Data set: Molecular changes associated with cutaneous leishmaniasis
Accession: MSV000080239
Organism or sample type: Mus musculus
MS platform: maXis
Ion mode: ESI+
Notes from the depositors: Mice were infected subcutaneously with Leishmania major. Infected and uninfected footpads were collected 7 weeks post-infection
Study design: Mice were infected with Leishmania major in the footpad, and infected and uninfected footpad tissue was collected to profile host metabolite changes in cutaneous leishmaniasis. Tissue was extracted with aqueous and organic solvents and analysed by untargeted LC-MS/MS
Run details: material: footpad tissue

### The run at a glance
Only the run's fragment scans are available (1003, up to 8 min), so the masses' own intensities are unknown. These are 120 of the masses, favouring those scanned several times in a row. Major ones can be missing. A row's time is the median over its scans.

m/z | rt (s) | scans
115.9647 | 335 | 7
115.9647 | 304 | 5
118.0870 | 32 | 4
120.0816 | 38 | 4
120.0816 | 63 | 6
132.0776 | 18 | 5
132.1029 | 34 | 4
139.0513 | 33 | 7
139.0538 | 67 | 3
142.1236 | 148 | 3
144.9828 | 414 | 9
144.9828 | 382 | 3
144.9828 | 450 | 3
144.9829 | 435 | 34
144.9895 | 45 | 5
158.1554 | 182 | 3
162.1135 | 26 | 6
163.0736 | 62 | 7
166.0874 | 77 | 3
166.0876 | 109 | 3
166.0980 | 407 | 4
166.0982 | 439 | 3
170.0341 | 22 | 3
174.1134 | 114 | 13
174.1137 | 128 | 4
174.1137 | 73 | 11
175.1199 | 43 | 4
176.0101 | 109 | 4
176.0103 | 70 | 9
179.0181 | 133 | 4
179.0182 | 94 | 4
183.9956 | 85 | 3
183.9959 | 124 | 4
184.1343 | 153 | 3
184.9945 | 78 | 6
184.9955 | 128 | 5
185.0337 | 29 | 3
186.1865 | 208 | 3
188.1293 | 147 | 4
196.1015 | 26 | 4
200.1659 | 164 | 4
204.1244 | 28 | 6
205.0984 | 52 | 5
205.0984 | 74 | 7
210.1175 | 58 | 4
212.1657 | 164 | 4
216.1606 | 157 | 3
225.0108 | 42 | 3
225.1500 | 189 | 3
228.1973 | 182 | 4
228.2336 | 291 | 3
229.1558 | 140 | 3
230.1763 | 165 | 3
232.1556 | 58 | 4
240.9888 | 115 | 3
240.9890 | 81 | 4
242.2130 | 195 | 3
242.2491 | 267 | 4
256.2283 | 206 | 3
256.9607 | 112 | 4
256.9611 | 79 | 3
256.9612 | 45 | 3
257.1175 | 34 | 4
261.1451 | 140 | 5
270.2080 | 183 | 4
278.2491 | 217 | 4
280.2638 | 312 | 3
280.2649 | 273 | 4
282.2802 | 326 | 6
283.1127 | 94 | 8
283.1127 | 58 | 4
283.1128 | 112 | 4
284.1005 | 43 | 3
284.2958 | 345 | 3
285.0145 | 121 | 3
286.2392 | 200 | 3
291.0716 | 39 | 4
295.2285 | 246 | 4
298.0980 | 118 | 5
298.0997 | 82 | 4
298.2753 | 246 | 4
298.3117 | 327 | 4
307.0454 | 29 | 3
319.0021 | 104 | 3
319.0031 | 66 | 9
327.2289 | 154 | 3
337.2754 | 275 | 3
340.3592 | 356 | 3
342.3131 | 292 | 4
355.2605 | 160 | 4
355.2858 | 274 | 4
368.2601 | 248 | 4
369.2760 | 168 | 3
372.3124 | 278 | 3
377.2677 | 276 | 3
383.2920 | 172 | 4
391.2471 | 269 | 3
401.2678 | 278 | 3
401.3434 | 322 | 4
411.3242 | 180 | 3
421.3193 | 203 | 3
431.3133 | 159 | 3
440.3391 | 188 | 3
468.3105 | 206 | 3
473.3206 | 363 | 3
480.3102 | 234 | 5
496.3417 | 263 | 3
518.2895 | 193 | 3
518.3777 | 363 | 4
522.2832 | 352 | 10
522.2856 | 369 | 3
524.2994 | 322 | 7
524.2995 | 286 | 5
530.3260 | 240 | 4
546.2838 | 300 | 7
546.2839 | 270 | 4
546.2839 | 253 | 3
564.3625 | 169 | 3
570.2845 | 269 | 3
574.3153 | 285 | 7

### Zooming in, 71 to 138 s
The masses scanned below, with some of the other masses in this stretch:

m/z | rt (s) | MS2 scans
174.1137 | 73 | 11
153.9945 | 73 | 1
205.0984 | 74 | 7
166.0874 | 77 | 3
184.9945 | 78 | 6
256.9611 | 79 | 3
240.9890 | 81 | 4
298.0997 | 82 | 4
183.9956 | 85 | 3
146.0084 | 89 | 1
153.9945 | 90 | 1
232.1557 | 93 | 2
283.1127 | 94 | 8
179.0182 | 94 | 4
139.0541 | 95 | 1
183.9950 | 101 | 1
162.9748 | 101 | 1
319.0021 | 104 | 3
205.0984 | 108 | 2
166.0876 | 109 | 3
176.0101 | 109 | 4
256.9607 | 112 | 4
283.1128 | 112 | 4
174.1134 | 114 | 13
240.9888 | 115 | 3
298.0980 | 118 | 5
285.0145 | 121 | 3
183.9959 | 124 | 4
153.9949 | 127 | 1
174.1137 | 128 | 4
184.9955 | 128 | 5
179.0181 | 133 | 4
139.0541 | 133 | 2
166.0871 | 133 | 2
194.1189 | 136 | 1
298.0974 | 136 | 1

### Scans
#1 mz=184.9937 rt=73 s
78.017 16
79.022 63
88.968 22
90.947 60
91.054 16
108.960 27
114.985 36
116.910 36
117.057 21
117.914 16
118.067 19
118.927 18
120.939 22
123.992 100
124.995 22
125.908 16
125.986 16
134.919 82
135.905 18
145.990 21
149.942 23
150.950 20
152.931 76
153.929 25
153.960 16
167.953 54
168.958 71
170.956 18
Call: Reads as inorganic or metal-containing ion. A better scan would help confirm this.

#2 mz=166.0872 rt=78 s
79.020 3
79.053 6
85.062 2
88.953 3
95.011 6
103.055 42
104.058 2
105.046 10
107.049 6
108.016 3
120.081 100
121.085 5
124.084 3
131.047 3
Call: Likely formula C9H11NO2 ([M+H]+, ion C9H12NO2+). A better scan would help confirm this.
Ranked candidates for C9H11NO2 [M+H]+: Phenylalanine, NC(Cc1ccccc1)C(=O)O 10%; something else 90%
Peak formulas, by exact mass: 79.053 C6H7+ (C3H5NO2 lost); 103.055 C8H7+ (CH5NO2 lost); 107.049 C7H7O+ (C2H5NO lost); 120.081 C8H10N+ (CH2O2 lost)

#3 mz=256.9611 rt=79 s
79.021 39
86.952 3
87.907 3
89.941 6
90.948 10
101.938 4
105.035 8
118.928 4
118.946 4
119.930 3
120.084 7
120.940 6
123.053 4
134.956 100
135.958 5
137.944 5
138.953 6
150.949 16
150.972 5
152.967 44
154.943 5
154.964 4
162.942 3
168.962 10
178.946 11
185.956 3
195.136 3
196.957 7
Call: Reads as inorganic or metal-containing ion.

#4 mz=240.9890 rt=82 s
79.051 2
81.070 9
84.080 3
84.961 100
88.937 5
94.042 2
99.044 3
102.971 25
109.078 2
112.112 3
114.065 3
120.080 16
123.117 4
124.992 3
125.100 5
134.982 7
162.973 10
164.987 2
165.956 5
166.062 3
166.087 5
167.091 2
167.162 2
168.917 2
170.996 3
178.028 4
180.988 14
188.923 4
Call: Reads as inorganic or metal-containing ion.

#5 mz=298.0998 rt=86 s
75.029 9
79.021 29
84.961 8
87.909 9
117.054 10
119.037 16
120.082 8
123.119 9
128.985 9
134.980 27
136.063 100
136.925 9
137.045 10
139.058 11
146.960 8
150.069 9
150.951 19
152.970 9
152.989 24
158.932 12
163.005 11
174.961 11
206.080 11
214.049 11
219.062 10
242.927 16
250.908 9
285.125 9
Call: Small ions: 117.054 C5H9O3+.

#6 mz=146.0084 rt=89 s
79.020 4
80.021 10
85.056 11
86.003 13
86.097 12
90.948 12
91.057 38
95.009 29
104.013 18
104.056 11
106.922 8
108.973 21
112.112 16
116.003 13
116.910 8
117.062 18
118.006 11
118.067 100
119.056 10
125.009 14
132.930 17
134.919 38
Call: Unknown.

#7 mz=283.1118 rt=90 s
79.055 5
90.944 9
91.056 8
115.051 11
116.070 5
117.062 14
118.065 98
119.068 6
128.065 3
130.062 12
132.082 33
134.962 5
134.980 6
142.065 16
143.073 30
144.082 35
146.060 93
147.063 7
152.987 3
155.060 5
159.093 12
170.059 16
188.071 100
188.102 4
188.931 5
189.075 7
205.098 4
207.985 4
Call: Ranked ion formulas (unconfirmed): C13H19N2O3S+ 0.30.

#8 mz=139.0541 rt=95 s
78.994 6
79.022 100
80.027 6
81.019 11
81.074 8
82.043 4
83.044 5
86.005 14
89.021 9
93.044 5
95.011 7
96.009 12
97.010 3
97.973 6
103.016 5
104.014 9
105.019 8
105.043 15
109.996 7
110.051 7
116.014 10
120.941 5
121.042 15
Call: Ranked ion formulas (unconfirmed): C3H11N2O2S+ 0.09.

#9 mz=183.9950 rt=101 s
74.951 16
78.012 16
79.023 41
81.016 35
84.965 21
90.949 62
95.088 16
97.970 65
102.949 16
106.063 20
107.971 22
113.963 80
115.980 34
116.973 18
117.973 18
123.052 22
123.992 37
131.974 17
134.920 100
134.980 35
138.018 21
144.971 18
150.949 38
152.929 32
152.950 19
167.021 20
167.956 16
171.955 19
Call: Reads as inorganic or metal-containing ion. A better scan would help confirm this.

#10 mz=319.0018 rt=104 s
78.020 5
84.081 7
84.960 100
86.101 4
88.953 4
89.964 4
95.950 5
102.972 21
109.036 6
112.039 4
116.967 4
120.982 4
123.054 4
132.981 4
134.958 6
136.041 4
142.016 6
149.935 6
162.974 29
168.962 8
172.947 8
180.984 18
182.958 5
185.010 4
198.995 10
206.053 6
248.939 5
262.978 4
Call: Reads as inorganic or metal-containing ion. A better scan would help confirm this.

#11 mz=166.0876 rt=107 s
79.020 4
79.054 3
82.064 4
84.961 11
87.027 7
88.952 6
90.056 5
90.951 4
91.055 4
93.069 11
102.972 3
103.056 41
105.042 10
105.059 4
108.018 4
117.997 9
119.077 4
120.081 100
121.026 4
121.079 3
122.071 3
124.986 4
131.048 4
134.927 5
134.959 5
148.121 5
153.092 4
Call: Likely formula C9H11NO2 ([M+H]+, ion C9H12NO2+). A better scan would help confirm this.
Ranked candidates for C9H11NO2 [M+H]+: Phenylalanine, NC(Cc1ccccc1)C(=O)O 23%; Atrolactamide, CC(O)(C(N)=O)c1ccccc1 3%; something else 74%
Peak formulas, by exact mass: 82.064 C5H8N+ (C4H4O2 lost); 90.056 C3H8NO2+ (C6H4 lost); 93.069 C7H9+ (C2H3NO2 lost); 103.056 C8H7+ (CH5NO2 lost); 120.081 C8H10N+ (CH2O2 lost); 131.048 C9H7O+ (H2O + NH3 lost)

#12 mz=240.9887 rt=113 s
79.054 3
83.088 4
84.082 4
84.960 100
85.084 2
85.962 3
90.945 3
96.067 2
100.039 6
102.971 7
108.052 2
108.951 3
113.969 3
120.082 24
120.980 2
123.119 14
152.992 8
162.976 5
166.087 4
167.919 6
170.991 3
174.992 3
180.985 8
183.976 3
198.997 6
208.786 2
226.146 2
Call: Reads as inorganic or metal-containing ion. A better scan would help confirm this.

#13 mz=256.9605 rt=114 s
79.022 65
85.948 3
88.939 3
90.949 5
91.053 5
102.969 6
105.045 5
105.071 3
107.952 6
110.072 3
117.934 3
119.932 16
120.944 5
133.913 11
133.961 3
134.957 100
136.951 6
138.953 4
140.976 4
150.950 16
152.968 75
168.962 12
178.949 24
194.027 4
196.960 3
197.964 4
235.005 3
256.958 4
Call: Reads as inorganic or metal-containing ion.

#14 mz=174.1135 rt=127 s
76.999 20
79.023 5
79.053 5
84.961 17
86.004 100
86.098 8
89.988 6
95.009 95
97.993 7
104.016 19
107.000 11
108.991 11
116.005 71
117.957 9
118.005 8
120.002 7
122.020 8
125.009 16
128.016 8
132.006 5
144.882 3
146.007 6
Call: Best ion formula, uncertain: C8H16NO3+. A better scan would help confirm this. Much of the strong signal is not assigned to this ion.

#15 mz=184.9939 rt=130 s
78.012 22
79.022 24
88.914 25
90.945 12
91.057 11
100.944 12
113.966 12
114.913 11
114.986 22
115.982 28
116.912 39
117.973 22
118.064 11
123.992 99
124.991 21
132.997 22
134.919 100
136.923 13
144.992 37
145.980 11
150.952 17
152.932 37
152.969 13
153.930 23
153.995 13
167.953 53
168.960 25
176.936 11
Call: Reads as inorganic or metal-containing ion. A better scan would help confirm this.

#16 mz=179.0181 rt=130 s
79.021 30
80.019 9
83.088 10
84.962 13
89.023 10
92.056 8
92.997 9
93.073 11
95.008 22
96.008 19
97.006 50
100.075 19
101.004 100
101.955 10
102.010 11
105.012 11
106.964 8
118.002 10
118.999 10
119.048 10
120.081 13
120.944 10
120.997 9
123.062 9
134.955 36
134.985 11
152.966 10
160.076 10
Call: Small ions: 89.023 C3H5O3+.

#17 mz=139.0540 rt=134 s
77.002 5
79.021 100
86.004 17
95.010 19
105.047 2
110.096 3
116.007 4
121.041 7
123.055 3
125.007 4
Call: Ranked ion formulas (unconfirmed): C3H11N2O2S+ 0.40.

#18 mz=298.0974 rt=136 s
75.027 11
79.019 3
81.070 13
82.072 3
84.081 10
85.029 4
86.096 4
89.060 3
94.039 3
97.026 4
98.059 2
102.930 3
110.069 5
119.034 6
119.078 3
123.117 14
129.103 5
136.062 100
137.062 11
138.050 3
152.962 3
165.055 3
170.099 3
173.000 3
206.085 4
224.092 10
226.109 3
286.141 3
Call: [M+H]+ of C11H15N5O3S; a weak lead is 5'-methylthioadenosine, CSCC1OC(n2cnc3c(N)ncnc32)C(O)C1O or something close to it. Likely class: 5'-deoxyribonucleosides.
Ranked candidates for C11H15N5O3S [M+H]+: 5'-methylthioadenosine, CSCC1OC(n2cnc3c(N)ncnc32)C(O)C1O 25%; CSC1C(O)C(CO)OC1n1cnc2c(N)ncnc21 7%; CC1(n2cnc3c(N)ncnc32)OC(CO)C(O)C1S 5%; CSC1C(CO)OC(n2cnc3c(N)ncnc32)C1O 3%; something else 60%
Peak formulas, by exact mass: 75.027 C3H7S+; 81.070 C6H9+; 84.081 C5H10N+; 86.096 C5H12N+; 129.103 C6H13N2O+; 136.062 C5H6N5+

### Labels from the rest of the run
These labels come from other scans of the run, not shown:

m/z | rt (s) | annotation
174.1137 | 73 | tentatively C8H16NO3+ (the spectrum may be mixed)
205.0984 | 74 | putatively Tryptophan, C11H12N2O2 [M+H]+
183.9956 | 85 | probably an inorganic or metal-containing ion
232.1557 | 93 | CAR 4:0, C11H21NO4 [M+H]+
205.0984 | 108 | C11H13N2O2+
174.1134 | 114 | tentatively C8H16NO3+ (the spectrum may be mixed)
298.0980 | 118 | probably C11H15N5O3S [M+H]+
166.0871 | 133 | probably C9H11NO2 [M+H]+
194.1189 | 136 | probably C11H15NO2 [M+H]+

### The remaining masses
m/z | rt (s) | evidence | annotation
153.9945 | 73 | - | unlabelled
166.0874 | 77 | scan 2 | probably C9H11NO2 [M+H]+
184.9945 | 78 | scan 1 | probably an inorganic or metal-containing ion
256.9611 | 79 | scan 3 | probably an inorganic or metal-containing ion
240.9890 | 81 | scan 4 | probably an inorganic or metal-containing ion
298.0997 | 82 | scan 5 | unlabelled
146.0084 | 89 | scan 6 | unlabelled
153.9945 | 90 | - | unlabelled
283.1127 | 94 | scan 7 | unlabelled
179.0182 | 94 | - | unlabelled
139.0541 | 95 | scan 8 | unlabelled
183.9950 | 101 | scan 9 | probably an inorganic or metal-containing ion
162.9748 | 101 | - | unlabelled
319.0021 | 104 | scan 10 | probably an inorganic or metal-containing ion
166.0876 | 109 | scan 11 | probably C9H11NO2 [M+H]+
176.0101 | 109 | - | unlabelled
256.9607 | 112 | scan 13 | probably an inorganic or metal-containing ion
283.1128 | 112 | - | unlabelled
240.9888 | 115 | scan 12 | probably an inorganic or metal-containing ion
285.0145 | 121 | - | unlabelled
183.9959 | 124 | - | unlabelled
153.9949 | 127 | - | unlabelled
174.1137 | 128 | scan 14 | tentatively C8H16NO3+ (the spectrum may be mixed)
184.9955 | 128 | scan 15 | probably an inorganic or metal-containing ion
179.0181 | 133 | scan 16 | unlabelled
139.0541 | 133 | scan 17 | unlabelled
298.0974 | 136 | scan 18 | tentatively 5'-methylthioadenosine or an isomer, C11H15N5O3S [M+H]+